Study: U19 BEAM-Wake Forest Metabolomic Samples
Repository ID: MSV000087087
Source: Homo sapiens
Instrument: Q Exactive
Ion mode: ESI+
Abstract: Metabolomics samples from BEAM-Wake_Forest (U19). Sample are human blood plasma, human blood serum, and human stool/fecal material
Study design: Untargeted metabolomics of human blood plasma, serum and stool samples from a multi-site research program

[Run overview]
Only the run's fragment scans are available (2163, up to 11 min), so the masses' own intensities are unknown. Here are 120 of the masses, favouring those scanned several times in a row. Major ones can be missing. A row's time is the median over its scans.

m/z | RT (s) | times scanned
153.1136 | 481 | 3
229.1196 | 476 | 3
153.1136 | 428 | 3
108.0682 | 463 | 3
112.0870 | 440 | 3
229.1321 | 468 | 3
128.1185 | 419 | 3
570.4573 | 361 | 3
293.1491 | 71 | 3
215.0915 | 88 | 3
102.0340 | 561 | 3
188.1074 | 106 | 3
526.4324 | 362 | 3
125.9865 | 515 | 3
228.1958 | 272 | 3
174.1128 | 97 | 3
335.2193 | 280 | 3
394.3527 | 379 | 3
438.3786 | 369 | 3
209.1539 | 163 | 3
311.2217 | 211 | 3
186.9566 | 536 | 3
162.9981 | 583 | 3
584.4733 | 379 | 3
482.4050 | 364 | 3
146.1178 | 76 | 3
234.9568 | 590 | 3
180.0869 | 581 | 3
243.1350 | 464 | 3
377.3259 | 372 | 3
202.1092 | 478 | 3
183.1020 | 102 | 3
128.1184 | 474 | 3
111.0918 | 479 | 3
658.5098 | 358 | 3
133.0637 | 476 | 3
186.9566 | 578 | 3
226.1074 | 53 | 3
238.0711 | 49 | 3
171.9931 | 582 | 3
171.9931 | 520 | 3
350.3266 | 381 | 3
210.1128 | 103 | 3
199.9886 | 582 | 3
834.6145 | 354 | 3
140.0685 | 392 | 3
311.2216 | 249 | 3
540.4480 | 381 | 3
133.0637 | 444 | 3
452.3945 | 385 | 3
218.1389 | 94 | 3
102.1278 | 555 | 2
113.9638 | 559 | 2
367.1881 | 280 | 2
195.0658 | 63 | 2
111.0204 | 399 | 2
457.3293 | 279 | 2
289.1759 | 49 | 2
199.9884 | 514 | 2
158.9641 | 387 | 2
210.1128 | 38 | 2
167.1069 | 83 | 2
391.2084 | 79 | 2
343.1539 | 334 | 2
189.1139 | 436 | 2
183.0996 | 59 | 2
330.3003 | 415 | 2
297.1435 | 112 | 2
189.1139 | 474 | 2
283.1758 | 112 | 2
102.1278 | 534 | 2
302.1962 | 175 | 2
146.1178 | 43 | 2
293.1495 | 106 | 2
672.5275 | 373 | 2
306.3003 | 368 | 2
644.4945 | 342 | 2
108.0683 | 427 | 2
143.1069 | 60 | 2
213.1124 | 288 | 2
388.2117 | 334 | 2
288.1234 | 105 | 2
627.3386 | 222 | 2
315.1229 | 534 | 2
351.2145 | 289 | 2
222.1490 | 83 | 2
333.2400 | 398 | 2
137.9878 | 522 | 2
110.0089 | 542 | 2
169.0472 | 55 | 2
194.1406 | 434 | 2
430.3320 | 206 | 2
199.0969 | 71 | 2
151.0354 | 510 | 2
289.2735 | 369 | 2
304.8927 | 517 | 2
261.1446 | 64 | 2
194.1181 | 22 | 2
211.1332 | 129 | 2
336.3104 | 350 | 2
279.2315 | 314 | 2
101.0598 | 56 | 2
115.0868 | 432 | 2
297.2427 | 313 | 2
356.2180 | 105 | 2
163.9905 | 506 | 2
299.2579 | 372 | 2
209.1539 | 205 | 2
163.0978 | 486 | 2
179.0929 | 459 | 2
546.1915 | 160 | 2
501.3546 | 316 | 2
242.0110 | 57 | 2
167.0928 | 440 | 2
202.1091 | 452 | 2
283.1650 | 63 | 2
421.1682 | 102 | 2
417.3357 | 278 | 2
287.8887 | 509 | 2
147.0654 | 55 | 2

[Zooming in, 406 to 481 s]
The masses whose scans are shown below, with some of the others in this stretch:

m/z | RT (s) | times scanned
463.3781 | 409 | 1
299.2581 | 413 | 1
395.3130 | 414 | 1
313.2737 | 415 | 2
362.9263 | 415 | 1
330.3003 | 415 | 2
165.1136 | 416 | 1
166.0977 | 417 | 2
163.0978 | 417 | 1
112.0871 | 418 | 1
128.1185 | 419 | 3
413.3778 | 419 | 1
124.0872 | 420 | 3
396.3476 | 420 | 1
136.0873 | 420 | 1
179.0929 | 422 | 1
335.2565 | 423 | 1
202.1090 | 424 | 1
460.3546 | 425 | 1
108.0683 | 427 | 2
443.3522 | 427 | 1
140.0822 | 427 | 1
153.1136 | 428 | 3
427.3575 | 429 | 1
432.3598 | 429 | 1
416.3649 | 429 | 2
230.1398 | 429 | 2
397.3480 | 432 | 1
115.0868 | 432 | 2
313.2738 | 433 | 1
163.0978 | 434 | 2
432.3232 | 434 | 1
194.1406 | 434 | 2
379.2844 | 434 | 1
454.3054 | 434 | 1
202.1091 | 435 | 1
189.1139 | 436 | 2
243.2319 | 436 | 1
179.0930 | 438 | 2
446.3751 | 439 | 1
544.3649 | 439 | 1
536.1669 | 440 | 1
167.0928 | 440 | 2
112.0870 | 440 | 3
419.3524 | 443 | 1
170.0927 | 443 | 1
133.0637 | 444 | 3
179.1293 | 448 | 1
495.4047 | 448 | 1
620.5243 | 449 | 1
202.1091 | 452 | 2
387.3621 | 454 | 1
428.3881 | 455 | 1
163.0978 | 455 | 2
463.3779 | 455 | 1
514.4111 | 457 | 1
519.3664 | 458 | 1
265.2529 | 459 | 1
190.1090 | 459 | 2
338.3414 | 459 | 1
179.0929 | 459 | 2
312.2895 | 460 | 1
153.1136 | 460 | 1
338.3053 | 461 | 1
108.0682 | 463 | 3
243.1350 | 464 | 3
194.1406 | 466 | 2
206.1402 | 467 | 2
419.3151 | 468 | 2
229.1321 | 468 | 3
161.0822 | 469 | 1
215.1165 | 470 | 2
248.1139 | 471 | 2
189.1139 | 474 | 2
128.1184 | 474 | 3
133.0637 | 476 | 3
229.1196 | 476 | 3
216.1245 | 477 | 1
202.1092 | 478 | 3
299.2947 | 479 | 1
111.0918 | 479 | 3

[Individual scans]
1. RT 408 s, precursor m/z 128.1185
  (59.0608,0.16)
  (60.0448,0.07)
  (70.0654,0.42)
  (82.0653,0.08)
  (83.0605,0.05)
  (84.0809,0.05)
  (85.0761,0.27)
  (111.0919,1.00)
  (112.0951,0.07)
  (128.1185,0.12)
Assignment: Composition C6H14N3+; not identified further.
Peaks:
- 59.0608 C2H7N2+
- 70.0654 C4H8N+
- 82.0653 C5H8N+
- 83.0605 C4H7N2+
- 84.0809 C5H10N+
- 85.0761 C4H9N2+
- 111.0919 C6H11N2+
- 128.1185 precursor
Ranked candidates for C6H13N3 [M+H]+:
- 2-(2-methyl-4,5-dihydroimidazol-1-yl)ethanamine, CC1=NCCN1CCN, p=10%
- something else, p=90%

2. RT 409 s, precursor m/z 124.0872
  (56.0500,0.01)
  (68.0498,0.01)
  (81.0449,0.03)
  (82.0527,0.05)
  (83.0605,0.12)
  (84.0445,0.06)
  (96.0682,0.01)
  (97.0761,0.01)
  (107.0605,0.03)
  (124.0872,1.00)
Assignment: Composition C6H10N3+; not identified further.
Peaks:
- 56.0500 C3H6N+
- 68.0498 C4H6N+
- 81.0449 C4H5N2+
- 83.0605 C4H7N2+
- 97.0761 C5H9N2+
- 107.0605 C6H7N2+
- 124.0872 precursor

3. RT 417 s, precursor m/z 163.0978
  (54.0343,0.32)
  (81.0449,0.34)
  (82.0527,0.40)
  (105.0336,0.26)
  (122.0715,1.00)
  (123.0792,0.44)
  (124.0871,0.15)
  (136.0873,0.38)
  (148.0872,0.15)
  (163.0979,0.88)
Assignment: Composition C8H11N4+; not identified further.
Peaks:
- 54.0343 C3H4N+
- 81.0449 C4H5N2+
- 122.0715 C6H8N3+
- 123.0792 C6H9N3+•
- 124.0871 C6H10N3+
- 136.0873 C7H10N3+
- 163.0979 precursor

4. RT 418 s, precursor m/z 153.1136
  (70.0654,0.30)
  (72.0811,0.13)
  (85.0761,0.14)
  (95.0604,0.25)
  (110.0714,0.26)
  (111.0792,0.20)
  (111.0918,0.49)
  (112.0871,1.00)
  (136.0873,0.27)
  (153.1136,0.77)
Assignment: Composition C7H13N4+; not identified further.
Peaks:
- 70.0654 C4H8N+
- 72.0811 C4H10N+
- 85.0761 C4H9N2+
- 95.0604 C5H7N2+
- 110.0714 C5H8N3+
- 111.0918 C6H11N2+
- 112.0871 C5H10N3+
- 136.0873 C7H10N3+
- 153.1136 precursor

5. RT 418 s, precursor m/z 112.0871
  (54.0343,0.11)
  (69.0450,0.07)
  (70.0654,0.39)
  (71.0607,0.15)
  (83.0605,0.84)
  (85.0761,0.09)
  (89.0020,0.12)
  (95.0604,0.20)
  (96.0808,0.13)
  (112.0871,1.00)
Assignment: Composition C5H10N3+; not identified further.
Peaks:
- 54.0343 C3H4N+
- 69.0450 C3H5N2+
- 70.0654 C4H8N+
- 71.0607 C3H7N2+
- 83.0605 C4H7N2+
- 85.0761 C4H9N2+
- 95.0604 C5H7N2+
- 112.0871 precursor

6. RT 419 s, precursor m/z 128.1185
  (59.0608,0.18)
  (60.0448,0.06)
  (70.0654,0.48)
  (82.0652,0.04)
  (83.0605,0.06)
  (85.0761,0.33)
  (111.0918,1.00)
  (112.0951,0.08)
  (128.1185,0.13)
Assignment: Composition C6H14N3+; not identified further.
Peaks:
- 59.0608 C2H7N2+
- 70.0654 C4H8N+
- 82.0652 C5H8N+
- 83.0605 C4H7N2+
- 85.0761 C4H9N2+
- 111.0918 C6H11N2+
- 128.1185 precursor
Ranked candidates for C6H13N3 [M+H]+:
- 2-(2-methyl-4,5-dihydroimidazol-1-yl)ethanamine, CC1=NCCN1CCN, p=10%
- something else, p=90%

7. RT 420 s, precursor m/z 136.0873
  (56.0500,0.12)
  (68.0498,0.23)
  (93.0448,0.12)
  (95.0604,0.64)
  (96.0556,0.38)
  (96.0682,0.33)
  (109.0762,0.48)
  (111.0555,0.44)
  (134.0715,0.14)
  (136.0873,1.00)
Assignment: Composition C7H10N3+; not identified further.
Peaks:
- 56.0500 C3H6N+
- 68.0498 C4H6N+
- 93.0448 C5H5N2+
- 95.0604 C5H7N2+
- 96.0556 C4H6N3+
- 109.0762 C6H9N2+
- 136.0873 precursor

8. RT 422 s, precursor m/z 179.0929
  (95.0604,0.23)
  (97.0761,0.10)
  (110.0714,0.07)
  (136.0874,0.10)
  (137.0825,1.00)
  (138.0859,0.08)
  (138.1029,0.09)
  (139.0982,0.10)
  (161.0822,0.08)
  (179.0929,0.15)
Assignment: Composition C8H11N4O+; not identified further.
Peaks:
- 95.0604 C5H7N2+
- 97.0761 C5H9N2+
- 110.0714 C5H8N3+
- 136.0874 C7H10N3+
- 137.0825 C6H9N4+
- 161.0822 C8H9N4+
- 179.0929 precursor

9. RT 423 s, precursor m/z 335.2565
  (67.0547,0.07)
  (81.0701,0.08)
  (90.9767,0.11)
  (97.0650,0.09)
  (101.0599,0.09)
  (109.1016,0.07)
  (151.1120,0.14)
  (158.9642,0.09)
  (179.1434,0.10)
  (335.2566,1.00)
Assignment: Composition C19H36NaO3+; not identified further. Another ion of the same compound would help confirm this.
Peaks:
- 67.0547 C5H7+
- 81.0701 C6H9+
- 97.0650 C6H9O+
- 101.0599 C5H9O2+
- 109.1016 C8H13+
- 151.1120 C10H15O+
- 179.1434 C12H19O+
- 335.2566 precursor

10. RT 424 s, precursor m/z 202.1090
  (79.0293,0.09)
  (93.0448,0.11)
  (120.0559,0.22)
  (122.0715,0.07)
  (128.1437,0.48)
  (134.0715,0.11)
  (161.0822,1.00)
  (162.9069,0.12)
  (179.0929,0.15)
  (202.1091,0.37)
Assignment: Composition C10H12N5+; not identified further.
Peaks:
- 79.0293 C4H3N2+
- 93.0448 C5H5N2+
- 120.0559 C6H6N3+
- 122.0715 C6H8N3+
- 134.0715 C7H8N3+
- 161.0822 C8H9N4+
- 202.1091 precursor

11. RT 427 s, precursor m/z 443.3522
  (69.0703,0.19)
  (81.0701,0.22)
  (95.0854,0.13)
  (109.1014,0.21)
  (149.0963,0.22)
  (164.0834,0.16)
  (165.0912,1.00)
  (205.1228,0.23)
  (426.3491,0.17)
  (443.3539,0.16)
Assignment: Composition C29H47O3+; not identified further. Class: Prenol lipids.
Peaks:
- 69.0703 C5H9+
- 81.0701 C6H9+
- 95.0854 C7H11+
- 109.1014 C8H13+
- 149.0963 C10H13O+
- 164.0834 C10H12O2+•
- 165.0912 C10H13O2+
- 205.1228 C13H17O2+
- 426.3491 C29H46O2+•
- 443.3539 precursor
Ranked candidates:
- 13'-carboxy-alpha-tocopherol, Cc1c(C)c2c(c(C)c1O)CCC(C)(CCCC(C)CCCC(C)CCCC(C)C(=O)O)O2 as [M+H-H2O]+, p=17%
- CC(C)=CCCC(C)=CCCC(C)=CCCC(C)(O)CCc1c(C)c(O)c(C)c(C)c1O as [M+H]+, p=6%
- CC(C=O)=CCCC(C)CCCC(C)CCCC1(C)CCc2c(C)c(O)c(C)c(C)c2O1 as [M+H]+ (in silico), p=4%
- something else, p=73%

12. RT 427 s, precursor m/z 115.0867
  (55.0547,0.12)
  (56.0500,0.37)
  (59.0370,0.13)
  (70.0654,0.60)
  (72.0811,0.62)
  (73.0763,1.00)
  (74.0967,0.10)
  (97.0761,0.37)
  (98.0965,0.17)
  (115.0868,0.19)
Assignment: Likely formula C5H10N2O ([M+H]+, ion C5H11N2O+).
Peaks:
- 55.0547 C4H7+
- 56.0500 C3H6N+
- 70.0654 C4H8N+
- 72.0811 C4H10N+
- 73.0763 C3H9N2+
- 97.0761 C5H9N2+
- 115.0868 precursor

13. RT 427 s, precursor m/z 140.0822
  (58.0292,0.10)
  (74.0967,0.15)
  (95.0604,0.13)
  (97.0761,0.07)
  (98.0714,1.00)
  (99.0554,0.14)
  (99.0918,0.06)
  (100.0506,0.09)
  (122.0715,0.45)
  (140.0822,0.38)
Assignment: Composition C6H10N3O+; not identified further.
Peaks:
- 58.0292 C2H4NO+
- 95.0604 C5H7N2+
- 97.0761 C5H9N2+
- 98.0714 C4H8N3+
- 99.0554 C4H7N2O+
- 100.0506 C3H6N3O+
- 122.0715 C6H8N3+
- 140.0822 precursor

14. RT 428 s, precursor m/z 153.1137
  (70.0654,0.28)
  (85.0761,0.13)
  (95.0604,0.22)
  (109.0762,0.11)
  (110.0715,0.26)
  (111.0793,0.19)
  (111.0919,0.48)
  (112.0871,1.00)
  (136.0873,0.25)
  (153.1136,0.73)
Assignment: Composition C7H13N4+; not identified further.
Peaks:
- 70.0654 C4H8N+
- 85.0761 C4H9N2+
- 95.0604 C5H7N2+
- 109.0762 C6H9N2+
- 110.0715 C5H8N3+
- 111.0919 C6H11N2+
- 112.0871 C5H10N3+
- 136.0873 C7H10N3+
- 153.1136 precursor

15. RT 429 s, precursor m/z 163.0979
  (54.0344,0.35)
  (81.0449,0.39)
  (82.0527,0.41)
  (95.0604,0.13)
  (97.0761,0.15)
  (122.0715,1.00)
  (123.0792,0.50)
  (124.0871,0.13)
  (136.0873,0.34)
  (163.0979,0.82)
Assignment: Composition C8H11N4+; not identified further.
Peaks:
- 54.0344 C3H4N+
- 81.0449 C4H5N2+
- 95.0604 C5H7N2+
- 97.0761 C5H9N2+
- 122.0715 C6H8N3+
- 123.0792 C6H9N3+•
- 124.0871 C6H10N3+
- 136.0873 C7H10N3+
- 163.0979 precursor

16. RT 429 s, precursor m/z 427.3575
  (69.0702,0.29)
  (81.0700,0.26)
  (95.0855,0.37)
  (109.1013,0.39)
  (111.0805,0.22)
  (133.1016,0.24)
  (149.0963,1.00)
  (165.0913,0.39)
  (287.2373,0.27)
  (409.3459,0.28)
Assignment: Composition C29H47O2+; not identified further.
Peaks:
- 69.0702 C5H9+
- 81.0700 C6H9+
- 95.0855 C7H11+
- 109.1013 C8H13+
- 111.0805 C7H11O+
- 133.1016 C10H13+
- 149.0963 C10H13O+
- 165.0913 C10H13O2+
- 287.2373 C20H31O+
- 409.3459 C29H45O+

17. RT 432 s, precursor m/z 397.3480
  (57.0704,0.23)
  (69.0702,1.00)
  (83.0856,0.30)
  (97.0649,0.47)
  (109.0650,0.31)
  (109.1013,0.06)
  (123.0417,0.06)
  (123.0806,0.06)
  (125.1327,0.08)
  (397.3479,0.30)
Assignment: Likely formula C28H44O ([M+H]+, ion C28H45O+). Class: Steroids and steroid derivatives.
Peaks:
- 57.0704 C4H9+
- 69.0702 C5H9+
- 83.0856 C6H11+
- 97.0649 C6H9O+
- 109.0650 C7H9O+
- 109.1013 C8H13+
- 123.0806 C8H11O+
- 125.1327 C9H17+
- 397.3479 precursor
Ranked candidates for C28H44O [M+H]+:
- CC(C)C(C)C=CC(C)C1CCC2C3CCC4=CC(=O)CCC4(C)C3CCC12C, p=31%
- CCC(C=CCC1CCC2C3CCC4=CC(=O)CCC4(C)C3CCC12C)C(C)C, p=7%
- CC(C)CC=CC(C)C1CCC2(C)C3CCC4=CC(=O)CCC4(C)C3CCC12C, p=5%
- C=C1CCC(=O)CC1=CCC1CCCC2(C)C(C(C)C=CC(C)C(C)C)CCC12 (in silico), p=5%
- something else, p=52%

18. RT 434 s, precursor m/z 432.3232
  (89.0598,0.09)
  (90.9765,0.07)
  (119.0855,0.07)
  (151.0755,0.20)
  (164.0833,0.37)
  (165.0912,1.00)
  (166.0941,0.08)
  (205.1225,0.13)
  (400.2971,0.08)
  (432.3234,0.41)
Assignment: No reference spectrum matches. Formula candidates: C23H47NO4P+, score 0.18. Low-mass fragments fit 119.0855 C9H11+, 89.0598 C4H9O2+.

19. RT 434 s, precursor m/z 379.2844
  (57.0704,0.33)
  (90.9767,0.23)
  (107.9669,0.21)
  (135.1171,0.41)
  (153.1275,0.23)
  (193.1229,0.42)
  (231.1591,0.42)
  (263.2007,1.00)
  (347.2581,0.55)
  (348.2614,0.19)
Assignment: Likely formula C23H38O4 ([M+H]+, ion C23H39O4+).
Peaks:
- 57.0704 C4H9+
- 135.1171 C10H15+
- 153.1275 C10H17O+
- 193.1229 C12H17O2+
- 231.1591 C12H23O4+
- 263.2007 C17H27O2+
- 347.2581 C22H35O3+

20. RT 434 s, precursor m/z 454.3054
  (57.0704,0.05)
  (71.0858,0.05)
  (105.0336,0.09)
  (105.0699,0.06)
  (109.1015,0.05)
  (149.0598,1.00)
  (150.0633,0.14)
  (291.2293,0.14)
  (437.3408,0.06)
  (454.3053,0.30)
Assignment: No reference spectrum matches. No formula scored well. Low-mass fragments fit 105.0699 C8H9+, 57.0704 C4H9+.

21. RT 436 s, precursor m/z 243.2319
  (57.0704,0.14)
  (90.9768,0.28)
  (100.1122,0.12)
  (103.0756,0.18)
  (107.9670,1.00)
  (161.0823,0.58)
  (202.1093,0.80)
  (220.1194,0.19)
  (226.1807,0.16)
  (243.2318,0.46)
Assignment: Likely formula C15H30O2 ([M+H]+, ion C15H31O2+). Much of the strong signal is not assigned to this ion.

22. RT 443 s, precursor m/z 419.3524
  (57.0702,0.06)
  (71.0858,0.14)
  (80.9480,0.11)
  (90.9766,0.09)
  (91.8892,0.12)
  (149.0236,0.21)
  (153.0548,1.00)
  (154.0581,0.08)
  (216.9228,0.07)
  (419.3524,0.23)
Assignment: Ion formula probably C27H47O3+. Class: Prenol lipids.
Peaks:
- 57.0702 C4H9+
- 71.0858 C5H11+
- 153.0548 C8H9O3+
- 419.3524 precursor

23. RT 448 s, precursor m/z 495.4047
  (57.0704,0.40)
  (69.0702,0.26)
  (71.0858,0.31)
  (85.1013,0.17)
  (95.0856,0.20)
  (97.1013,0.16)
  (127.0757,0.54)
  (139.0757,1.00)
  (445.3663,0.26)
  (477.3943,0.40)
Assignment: Composition C30H55O5+; not identified further.
Peaks:
- 57.0704 C4H9+
- 69.0702 C5H9+
- 71.0858 C5H11+
- 85.1013 C6H13+
- 95.0856 C7H11+
- 97.1013 C7H13+
- 127.0757 C7H11O2+
- 139.0757 C8H11O2+
- 477.3943 C30H53O4+

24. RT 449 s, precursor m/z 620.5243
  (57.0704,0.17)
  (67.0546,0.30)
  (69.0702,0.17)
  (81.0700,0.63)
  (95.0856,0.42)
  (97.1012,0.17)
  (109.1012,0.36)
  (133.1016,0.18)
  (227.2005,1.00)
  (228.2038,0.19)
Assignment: Ion formula probably C38H70NO5+.
Peaks:
- 57.0704 C4H9+
- 67.0546 C5H7+
- 69.0702 C5H9+
- 81.0700 C6H9+
- 95.0856 C7H11+
- 97.1012 C7H13+
- 109.1012 C8H13+
- 133.1016 C10H13+
- 227.2005 C14H27O2+

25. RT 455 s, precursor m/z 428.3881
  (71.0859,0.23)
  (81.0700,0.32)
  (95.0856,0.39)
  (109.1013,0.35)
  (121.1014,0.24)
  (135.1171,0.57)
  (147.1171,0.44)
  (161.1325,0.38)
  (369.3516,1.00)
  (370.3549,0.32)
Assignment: Ion formula probably C29H50NO+.
Peaks:
- 71.0859 C5H11+
- 81.0700 C6H9+
- 95.0856 C7H11+
- 109.1013 C8H13+
- 121.1014 C9H13+
- 135.1171 C10H15+
- 147.1171 C11H15+
- 161.1325 C12H17+
- 369.3516 C27H45+

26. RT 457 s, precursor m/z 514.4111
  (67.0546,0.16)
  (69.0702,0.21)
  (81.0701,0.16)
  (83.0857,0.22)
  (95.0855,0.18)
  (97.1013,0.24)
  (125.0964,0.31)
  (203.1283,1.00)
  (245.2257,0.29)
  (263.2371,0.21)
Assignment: Likely formula C29H52O6 ([M+NH4]+, ion C29H56NO6+). Class: Fatty Acyls.
Peaks:
- 67.0546 C5H7+
- 69.0702 C5H9+
- 81.0701 C6H9+
- 83.0857 C6H11+
- 95.0855 C7H11+
- 97.1013 C7H13+
- 125.0964 C8H13O+
- 203.1283 C10H19O4+
- 263.2371 C18H31O+

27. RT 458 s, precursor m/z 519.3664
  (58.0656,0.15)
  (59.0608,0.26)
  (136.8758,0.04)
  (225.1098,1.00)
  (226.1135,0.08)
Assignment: Elutes with scan 26, and together they fit one molecule, C29H52O6, as [M+NH4]+ there and [M+Na]+ here. So this ion is probably C29H52NaO6+.
Peaks:
- 225.1098 C10H18NaO4+

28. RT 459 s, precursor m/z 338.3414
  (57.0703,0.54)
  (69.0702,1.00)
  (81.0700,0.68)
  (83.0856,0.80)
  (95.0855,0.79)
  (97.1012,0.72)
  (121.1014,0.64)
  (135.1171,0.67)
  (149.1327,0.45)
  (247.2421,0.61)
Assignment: Composition C22H44NO+; not identified further. Class: Fatty Acyls.
Peaks:
- 57.0703 C4H9+
- 69.0702 C5H9+
- 81.0700 C6H9+
- 83.0856 C6H11+
- 95.0855 C7H11+
- 97.1012 C7H13+
- 121.1014 C9H13+
- 135.1171 C10H15+
- 149.1327 C11H17+

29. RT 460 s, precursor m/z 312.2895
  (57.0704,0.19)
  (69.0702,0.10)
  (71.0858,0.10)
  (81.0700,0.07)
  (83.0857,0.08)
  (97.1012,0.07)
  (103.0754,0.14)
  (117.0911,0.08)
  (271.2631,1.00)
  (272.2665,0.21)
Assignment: Ion formula probably C19H38NO2+.
Peaks:
- 57.0704 C4H9+
- 69.0702 C5H9+
- 71.0858 C5H11+
- 81.0700 C6H9+
- 83.0857 C6H11+
- 97.1012 C7H13+
- 103.0754 C5H11O2+
- 117.0911 C6H13O2+
- 271.2631 C17H35O2+

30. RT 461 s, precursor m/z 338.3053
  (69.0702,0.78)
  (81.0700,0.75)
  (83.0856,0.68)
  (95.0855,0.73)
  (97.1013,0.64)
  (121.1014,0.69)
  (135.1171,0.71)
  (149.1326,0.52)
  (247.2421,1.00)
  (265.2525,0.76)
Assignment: Composition C21H40NO2+; not identified further.
Peaks:
- 69.0702 C5H9+
- 81.0700 C6H9+
- 83.0856 C6H11+
- 95.0855 C7H11+
- 97.1013 C7H13+
- 121.1014 C9H13+
- 135.1171 C10H15+
- 149.1326 C11H17+
- 247.2421 C18H31+
- 265.2525 C18H33O+

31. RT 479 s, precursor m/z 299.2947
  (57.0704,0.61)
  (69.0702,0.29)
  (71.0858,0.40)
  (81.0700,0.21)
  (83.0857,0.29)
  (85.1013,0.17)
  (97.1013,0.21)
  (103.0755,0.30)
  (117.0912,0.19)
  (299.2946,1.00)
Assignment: Likely formula C19H38O2 ([M+H]+, ion C19H39O2+). Class: Fatty Acyls.
Peaks:
- 57.0704 C4H9+
- 69.0702 C5H9+
- 71.0858 C5H11+
- 81.0700 C6H9+
- 83.0857 C6H11+
- 85.1013 C6H13+
- 97.1013 C7H13+
- 103.0755 C5H11O2+
- 117.0912 C6H13O2+
- 299.2946 precursor

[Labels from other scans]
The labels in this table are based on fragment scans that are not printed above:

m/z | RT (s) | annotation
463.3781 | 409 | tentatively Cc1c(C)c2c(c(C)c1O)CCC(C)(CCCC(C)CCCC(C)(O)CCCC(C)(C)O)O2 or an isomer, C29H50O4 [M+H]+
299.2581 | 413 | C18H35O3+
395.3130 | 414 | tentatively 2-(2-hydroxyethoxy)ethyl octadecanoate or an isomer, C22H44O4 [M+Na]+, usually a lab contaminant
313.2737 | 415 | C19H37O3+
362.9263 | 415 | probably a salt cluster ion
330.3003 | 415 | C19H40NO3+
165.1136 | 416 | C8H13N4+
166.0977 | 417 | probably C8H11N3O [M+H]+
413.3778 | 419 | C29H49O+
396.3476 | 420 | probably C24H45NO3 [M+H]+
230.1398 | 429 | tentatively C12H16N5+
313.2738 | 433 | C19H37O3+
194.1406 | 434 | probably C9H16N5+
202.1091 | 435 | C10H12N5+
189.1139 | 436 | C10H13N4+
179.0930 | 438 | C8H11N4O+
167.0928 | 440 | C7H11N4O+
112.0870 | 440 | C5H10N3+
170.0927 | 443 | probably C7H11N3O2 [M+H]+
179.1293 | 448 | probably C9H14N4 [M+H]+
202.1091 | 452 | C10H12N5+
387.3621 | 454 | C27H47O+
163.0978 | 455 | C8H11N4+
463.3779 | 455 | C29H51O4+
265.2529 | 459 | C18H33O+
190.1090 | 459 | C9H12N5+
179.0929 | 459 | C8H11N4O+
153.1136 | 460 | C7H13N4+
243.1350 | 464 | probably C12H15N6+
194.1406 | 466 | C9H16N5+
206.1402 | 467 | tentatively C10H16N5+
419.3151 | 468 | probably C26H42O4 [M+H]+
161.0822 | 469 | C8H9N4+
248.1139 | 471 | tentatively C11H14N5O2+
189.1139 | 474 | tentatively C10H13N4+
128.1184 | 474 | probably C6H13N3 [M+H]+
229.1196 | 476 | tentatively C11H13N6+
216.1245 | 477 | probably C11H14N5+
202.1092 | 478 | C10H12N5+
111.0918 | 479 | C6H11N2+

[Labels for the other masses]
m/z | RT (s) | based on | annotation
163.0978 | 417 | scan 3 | C8H11N4+
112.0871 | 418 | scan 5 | C5H10N3+
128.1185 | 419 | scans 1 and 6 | C6H14N3+
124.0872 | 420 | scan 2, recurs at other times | C6H10N3+ (perhaps background, or a peak's tail)
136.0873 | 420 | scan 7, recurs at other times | C7H10N3+ (perhaps background, or a peak's tail)
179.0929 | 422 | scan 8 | C8H11N4O+
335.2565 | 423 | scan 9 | probably C19H36NaO3+
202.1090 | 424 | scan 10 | C10H12N5+
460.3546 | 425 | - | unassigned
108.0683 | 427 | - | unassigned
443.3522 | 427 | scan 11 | C29H47O3+
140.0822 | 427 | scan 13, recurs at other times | C6H10N3O+ (perhaps background, or a peak's tail)
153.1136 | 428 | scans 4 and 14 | C7H13N4+
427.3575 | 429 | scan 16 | C29H47O2+
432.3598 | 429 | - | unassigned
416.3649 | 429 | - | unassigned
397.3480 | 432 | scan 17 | probably C28H44O [M+H]+
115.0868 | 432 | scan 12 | probably C5H10N2O [M+H]+
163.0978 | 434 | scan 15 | C8H11N4+
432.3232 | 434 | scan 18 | unassigned
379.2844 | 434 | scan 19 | probably C23H38O4 [M+H]+
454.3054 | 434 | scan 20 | unassigned
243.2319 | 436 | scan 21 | probably C15H30O2 [M+H]+ (the spectrum may be mixed)
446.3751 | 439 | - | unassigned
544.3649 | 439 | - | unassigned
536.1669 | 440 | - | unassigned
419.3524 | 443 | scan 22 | tentatively C27H47O3+
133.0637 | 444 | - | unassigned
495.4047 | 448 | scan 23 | C30H55O5+
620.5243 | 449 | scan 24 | tentatively C38H70NO5+
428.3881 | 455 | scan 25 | tentatively C29H50NO+
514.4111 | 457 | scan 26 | probably C29H52O6 [M+NH4]+
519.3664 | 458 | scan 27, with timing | probably [M+Na]+ of the molecule that gives 514.4111 (C29H52O6)
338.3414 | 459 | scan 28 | C22H44NO+
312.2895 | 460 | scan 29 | tentatively C19H38NO2+
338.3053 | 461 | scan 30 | C21H40NO2+
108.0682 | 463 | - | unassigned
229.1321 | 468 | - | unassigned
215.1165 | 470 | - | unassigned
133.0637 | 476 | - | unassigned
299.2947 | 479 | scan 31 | probably C19H38O2 [M+H]+

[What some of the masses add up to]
- At 457 s, 2 masses probably come from one molecule, C29H52O6: 514.4111 [M+NH4]+ and 519.3664 [M+Na]+.